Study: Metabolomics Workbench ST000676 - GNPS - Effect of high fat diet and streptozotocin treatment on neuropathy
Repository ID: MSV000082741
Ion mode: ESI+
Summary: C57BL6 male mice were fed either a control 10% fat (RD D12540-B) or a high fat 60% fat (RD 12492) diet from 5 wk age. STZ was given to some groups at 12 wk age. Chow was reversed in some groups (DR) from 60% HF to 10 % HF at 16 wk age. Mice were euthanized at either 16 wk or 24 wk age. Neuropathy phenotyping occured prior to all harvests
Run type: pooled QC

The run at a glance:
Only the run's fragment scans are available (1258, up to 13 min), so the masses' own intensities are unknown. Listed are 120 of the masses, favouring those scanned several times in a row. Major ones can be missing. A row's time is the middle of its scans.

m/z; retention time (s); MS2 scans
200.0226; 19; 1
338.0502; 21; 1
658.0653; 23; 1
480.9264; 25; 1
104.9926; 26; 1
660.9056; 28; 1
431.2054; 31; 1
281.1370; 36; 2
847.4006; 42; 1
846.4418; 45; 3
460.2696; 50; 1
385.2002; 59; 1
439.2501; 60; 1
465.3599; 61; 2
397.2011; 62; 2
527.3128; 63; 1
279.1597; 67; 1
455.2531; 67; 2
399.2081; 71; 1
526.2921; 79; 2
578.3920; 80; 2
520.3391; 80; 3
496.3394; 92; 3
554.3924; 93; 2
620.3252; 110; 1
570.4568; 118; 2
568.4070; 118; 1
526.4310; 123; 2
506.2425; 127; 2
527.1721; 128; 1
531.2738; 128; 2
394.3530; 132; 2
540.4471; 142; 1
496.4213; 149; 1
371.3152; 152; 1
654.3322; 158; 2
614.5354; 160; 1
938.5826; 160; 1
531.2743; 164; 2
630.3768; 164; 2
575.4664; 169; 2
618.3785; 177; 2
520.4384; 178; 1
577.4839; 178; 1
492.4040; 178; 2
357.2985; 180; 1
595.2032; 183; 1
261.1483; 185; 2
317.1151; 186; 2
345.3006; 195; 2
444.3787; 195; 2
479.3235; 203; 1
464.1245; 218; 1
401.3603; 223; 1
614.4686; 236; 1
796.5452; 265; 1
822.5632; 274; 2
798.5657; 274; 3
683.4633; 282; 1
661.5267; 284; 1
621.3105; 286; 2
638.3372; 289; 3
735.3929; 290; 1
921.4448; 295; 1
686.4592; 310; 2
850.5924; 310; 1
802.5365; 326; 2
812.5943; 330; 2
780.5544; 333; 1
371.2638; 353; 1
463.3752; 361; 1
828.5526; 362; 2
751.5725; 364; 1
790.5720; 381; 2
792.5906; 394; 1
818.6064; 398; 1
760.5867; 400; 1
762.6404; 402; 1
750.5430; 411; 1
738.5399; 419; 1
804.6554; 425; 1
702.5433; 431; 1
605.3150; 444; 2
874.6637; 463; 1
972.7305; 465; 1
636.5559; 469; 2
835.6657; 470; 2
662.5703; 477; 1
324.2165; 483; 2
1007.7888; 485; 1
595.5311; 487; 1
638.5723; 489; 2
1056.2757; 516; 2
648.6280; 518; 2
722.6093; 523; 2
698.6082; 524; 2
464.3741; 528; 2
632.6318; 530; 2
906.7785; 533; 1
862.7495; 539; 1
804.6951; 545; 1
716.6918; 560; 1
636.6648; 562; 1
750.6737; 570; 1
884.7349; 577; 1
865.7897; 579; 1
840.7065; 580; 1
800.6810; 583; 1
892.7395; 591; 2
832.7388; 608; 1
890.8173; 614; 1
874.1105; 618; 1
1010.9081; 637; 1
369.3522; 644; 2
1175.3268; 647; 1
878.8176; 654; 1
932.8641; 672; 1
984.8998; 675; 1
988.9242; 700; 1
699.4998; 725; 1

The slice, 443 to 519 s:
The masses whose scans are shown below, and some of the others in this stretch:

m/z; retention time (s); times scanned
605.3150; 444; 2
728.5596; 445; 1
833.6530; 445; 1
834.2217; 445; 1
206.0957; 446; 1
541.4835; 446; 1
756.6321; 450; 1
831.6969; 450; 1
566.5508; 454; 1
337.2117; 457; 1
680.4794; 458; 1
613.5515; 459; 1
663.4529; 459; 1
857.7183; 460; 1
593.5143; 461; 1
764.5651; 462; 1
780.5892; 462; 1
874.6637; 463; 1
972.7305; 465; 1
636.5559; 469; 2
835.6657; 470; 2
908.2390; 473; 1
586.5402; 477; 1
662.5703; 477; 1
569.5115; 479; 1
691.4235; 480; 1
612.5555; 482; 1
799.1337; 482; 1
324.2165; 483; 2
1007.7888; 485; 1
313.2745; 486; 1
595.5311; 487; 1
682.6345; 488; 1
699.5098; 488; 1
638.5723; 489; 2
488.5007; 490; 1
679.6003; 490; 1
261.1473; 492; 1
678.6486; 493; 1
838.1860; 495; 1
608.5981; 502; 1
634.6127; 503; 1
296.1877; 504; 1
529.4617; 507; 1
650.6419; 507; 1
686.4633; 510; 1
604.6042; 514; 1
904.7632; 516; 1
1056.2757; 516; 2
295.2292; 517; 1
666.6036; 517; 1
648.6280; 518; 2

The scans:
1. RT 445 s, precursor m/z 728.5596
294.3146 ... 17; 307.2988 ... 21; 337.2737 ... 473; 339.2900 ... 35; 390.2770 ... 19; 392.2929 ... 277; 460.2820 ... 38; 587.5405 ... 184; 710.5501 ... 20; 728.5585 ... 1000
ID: Tentatively the lipid PE O-36:3 (C41H78NO7P, [M+H]+). Estimated probability 0.52.
Peak formulas, by exact mass: 307.2988: C21H39O+; 337.2737: C21H37O3+; 339.2900: C21H39O3+; 460.2820: C23H43NO6P+; 587.5405: C39H71O3+; 710.5501: C41H77NO6P+ (loss of H2O); 728.5585: C41H79NO7P+ precursor

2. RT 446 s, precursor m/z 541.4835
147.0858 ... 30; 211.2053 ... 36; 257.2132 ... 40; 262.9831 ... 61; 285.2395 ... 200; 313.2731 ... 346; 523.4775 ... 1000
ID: Ion formula probably C33H65O5+. This ion alone may not settle the call.

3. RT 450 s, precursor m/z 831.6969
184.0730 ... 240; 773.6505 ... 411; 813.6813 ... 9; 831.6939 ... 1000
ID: Likely the lipid SM 42:1;O3 (C47H95N2O7P, [M+H]+). A better scan would help confirm this. Estimated probability 0.73.
Peak formulas, by exact mass: 184.0730: C5H15NO4P+; 773.6505: C44H90N2O6P+ (loss of C3H6O); 831.6939: C47H96N2O7P+ precursor

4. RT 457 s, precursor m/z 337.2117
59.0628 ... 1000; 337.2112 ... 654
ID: Ion formula probably C18H29N2O4+. Much of the strong signal is not assigned to this ion.

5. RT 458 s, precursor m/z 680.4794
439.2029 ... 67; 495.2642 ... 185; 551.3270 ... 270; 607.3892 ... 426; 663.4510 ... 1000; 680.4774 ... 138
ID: [M+NH4]+ of C42H63O4P, probably Tris(2,4-di-tert-butylphenyl)phosphate, CC(C)(C)c1ccc(OP(=O)(Oc2ccc(C(C)(C)C)cc2C(C)(C)C)Oc2ccc(C(C)(C)C)cc2C(C)(C)C)c(C(C)(C)C)c1. Estimated probability 0.73. Class: Organic phosphoric acids and derivatives.
Candidates for C42H63O4P [M+NH4]+, with the chance of each: Tris(2,4-di-tert-butylphenyl)phosphate, CC(C)(C)c1ccc(OP(=O)(Oc2ccc(C(C)(C)C)cc2C(C)(C)C)Oc2ccc(C(C)(C)C)cc2C(C)(C)C)c(C(C)(C)C)c1, p=0.73; tris(3,5-ditert-butylphenyl) phosphate, CC(C)(C)c1cc(OP(=O)(Oc2cc(C(C)(C)C)cc(C(C)(C)C)c2)Oc2cc(C(C)(C)C)cc(C(C)(C)C)c2)cc(C(C)(C)C)c1, p=0.04; not listed, p=0.23
Peak formulas, by exact mass: 439.2029: C26H32O4P+; 495.2642: C30H40O4P+; 551.3270: C34H48O4P+; 607.3892: C38H56O4P+ (loss of C4H11N); 663.4510: C42H64O4P+ (loss of NH3); 680.4774: C42H67NO4P+ precursor

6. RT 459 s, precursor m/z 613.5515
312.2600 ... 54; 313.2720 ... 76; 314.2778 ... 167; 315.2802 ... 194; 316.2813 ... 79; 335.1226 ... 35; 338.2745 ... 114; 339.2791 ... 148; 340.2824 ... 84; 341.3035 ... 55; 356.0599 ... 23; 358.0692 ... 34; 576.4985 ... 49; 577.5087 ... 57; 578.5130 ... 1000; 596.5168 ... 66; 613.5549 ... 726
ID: Ion formula probably C39H74NaO3+. This ion alone may not settle the call.

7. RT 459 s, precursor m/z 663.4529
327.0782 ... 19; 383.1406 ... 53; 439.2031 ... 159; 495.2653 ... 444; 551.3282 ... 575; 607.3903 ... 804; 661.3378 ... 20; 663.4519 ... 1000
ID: Comes out with scan 5, and together they fit one molecule, C42H63O4P, as [M+NH4]+ there and [M+H]+ here. [M+H]+, C42H63O4P, CC(C)(C)c1ccc(OP(=O)(Oc2ccc(C(C)(C)C)cc2C(C)(C)C)Oc2ccc(C(C)(C)C)cc2C(C)(C)C)c(C(C)(C)C)c1, Tris(2,4-di-tert-butylphenyl)phosphate [level 2].
Peak formulas, by exact mass: 383.1406: C22H24O4P+; 439.2031: C26H32O4P+; 495.2653: C30H40O4P+; 551.3282: C34H48O4P+; 607.3903: C38H56O4P+ (loss of C4H8); 663.4519: C42H64O4P+ precursor

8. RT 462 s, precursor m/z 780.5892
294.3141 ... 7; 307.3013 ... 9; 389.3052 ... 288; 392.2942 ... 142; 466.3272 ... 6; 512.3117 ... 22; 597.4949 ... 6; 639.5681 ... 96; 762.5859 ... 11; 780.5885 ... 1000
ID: Tentatively the lipid PE O-40:5 (C45H82NO7P, [M+H]+). Estimated probability 0.52.
Peak formulas, by exact mass: 389.3052: C25H41O3+; 512.3117: C27H47NO6P+; 639.5681: C43H75O3+; 780.5885: C45H83NO7P+ precursor

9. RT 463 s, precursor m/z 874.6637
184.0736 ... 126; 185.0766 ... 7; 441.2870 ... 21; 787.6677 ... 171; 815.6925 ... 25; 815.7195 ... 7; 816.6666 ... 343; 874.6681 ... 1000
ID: Ion formula probably C52H93NO7P+.

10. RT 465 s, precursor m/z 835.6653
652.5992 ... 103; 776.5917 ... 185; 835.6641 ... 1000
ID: [M+Na]+ of SM 42:2;O2, C47H93N2O6P. Estimated probability 0.95.
Peak formulas, by exact mass: 776.5917: C44H84NNaO6P+ (loss of C3H9N); 835.6641: C47H93N2NaO6P+ precursor

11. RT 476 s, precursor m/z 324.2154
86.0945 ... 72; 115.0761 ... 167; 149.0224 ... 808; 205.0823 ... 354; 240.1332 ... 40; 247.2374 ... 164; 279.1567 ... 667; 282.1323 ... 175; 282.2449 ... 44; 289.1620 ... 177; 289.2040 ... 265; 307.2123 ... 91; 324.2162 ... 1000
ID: Mass differences fit C2H7N to 279.1567. Small ions: 115.0761 C6H11O2+.

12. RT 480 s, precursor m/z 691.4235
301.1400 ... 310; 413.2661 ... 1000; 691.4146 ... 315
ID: Ion formula probably C40H60NaO8+. A better scan would help confirm this. Estimated probability 0.55.
Peak formulas, by exact mass: 301.1400: C16H22NaO4+; 691.4146: C40H60NaO8+ precursor

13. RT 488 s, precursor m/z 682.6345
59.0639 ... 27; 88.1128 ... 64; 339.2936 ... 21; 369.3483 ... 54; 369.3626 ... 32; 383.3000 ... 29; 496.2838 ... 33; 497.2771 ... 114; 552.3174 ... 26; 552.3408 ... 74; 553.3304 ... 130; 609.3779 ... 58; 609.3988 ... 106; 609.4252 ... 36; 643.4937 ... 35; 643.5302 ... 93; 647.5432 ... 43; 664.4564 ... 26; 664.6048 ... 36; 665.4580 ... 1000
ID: Ion formula probably C42H84NO5+.

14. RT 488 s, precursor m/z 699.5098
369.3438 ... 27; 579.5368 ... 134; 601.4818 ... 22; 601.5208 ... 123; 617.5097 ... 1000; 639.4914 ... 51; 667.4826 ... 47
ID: Likely inorganic or metal-containing ion. Estimated probability 0.80.

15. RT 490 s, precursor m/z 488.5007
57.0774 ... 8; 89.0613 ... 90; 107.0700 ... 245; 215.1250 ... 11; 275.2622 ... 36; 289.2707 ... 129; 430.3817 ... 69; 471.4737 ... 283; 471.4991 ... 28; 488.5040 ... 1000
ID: Mass differences fit NH3 to 471.4737. Small ions: 107.0700 C4H11O3+.

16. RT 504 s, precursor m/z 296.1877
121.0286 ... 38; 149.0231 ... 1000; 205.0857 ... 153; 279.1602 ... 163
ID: Likely Dibutyl phthalate, CCCCOC(=O)c1ccccc1C(=O)OCCCC or a close isomer (C16H22O4, [M+NH4]+). Estimated probability 0.90.
Candidates for C16H22O4 [M+NH4]+, with the chance of each: Dibutyl phthalate, CCCCOC(=O)c1ccccc1C(=O)OCCCC, p=0.45; Diisobutyl phthalate, CC(C)COC(=O)c1ccccc1C(=O)OCC(C)C, p=0.03; not listed, p=0.52
Peak formulas, by exact mass: 149.0231: C8H5O3+; 279.1602: C16H23O4+ (loss of NH3)

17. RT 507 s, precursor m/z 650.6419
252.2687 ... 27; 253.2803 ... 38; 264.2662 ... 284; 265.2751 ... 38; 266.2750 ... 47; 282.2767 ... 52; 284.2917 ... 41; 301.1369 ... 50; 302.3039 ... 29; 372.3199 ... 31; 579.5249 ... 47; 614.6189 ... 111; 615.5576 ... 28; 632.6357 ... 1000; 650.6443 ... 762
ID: Mass differences fit 2 H2O to 614.6189. Tentative formulas, best first: C42H84NO3+, score 0.36. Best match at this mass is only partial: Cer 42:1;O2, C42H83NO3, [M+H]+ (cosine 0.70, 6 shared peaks).

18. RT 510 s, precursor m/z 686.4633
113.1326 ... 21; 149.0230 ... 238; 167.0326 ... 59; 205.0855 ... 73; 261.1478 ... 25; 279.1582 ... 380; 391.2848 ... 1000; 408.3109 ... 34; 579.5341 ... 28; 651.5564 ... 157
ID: Ion formula probably C40H64NO8+. This ion alone may not settle the call. Estimated probability 0.52.
Peak formulas, by exact mass: 149.0230: C8H5O3+; 205.0855: C12H13O3+; 279.1582: C16H23O4+; 391.2848: C24H39O4+

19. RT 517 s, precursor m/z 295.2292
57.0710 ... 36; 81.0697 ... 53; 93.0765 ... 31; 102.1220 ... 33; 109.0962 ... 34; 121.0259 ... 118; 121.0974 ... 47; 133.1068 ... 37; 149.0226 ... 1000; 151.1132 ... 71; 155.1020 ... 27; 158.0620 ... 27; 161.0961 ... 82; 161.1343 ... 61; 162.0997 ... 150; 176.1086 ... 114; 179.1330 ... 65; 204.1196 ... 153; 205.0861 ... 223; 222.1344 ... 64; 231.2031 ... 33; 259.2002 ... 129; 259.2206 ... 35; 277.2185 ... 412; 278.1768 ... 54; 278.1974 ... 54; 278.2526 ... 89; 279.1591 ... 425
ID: Mass differences fit H2O to 277.2185. Small ions: 81.0697 C6H9+.

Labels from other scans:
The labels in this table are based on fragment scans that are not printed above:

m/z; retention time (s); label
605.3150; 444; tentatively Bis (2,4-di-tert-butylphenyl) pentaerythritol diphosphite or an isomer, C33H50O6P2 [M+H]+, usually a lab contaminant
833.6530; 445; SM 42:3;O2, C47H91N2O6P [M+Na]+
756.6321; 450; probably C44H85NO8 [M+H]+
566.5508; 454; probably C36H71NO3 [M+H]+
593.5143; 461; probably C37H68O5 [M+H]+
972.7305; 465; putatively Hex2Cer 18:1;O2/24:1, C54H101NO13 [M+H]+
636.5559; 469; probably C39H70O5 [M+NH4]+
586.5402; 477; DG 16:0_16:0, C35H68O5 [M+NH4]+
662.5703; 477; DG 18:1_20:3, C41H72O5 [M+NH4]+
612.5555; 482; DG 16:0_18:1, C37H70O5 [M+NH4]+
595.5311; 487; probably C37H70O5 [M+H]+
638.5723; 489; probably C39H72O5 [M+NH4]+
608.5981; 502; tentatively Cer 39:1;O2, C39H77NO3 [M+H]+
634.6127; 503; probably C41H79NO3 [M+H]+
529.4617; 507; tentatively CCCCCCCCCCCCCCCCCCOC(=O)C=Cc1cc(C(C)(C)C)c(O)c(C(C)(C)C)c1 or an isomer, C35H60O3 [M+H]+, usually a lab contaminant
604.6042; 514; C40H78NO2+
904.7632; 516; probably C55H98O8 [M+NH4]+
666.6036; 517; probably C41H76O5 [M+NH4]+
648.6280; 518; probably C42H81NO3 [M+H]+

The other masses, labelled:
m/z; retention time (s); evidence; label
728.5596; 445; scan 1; tentatively PE O-36:3, C41H78NO7P [M+H]+
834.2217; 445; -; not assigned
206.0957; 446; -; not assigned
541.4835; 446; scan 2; tentatively C33H65O5+
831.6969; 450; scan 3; likely SM 42:1;O3, C47H95N2O7P [M+H]+
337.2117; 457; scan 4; tentatively C18H29N2O4+ (the spectrum may be mixed)
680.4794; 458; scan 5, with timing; probably [M+NH4]+ of the molecule that gives 663.4529 (putatively Tris(2,4-di-tert-butylphenyl)phosphate), usually a lab contaminant
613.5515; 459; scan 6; tentatively C39H74NaO3+
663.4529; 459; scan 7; putatively Tris(2,4-di-tert-butylphenyl)phosphate, C42H63O4P [M+H]+, usually a lab contaminant
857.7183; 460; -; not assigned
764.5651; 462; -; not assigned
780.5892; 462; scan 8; tentatively PE O-40:5, C45H82NO7P [M+H]+
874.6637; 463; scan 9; tentatively C52H93NO7P+
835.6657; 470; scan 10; SM 42:2;O2, C47H93N2O6P [M+Na]+
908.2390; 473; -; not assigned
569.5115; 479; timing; probably [M+H]+ of the molecule that gives 586.5402 (DG 16:0_16:0)
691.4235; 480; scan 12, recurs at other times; tentatively C40H60NaO8+ (perhaps background, or a peak's tail)
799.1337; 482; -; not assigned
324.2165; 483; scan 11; not assigned
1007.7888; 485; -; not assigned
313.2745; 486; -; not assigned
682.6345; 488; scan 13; tentatively C42H84NO5+
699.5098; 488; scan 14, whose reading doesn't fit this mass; not assigned
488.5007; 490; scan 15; not assigned
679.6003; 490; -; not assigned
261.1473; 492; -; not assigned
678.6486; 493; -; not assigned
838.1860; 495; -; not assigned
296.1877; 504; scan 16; likely Dibutyl phthalate or an isomer, C16H22O4 [M+NH4]+, usually a lab contaminant
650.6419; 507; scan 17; not assigned
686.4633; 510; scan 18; tentatively C40H64NO8+
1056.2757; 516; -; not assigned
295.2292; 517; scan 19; not assigned

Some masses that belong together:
- At 459 s, 2 masses probably come from one molecule, putatively Tris(2,4-di-tert-butylphenyl)phosphate (C42H63O4P), usually a lab contaminant: 663.4529 [M+H]+ and 680.4794 [M+NH4]+.
- At 477 s, 2 masses probably come from one molecule, DG 16:0_16:0 (C35H68O5): 586.5402 [M+NH4]+ and 569.5115 [M+H]+.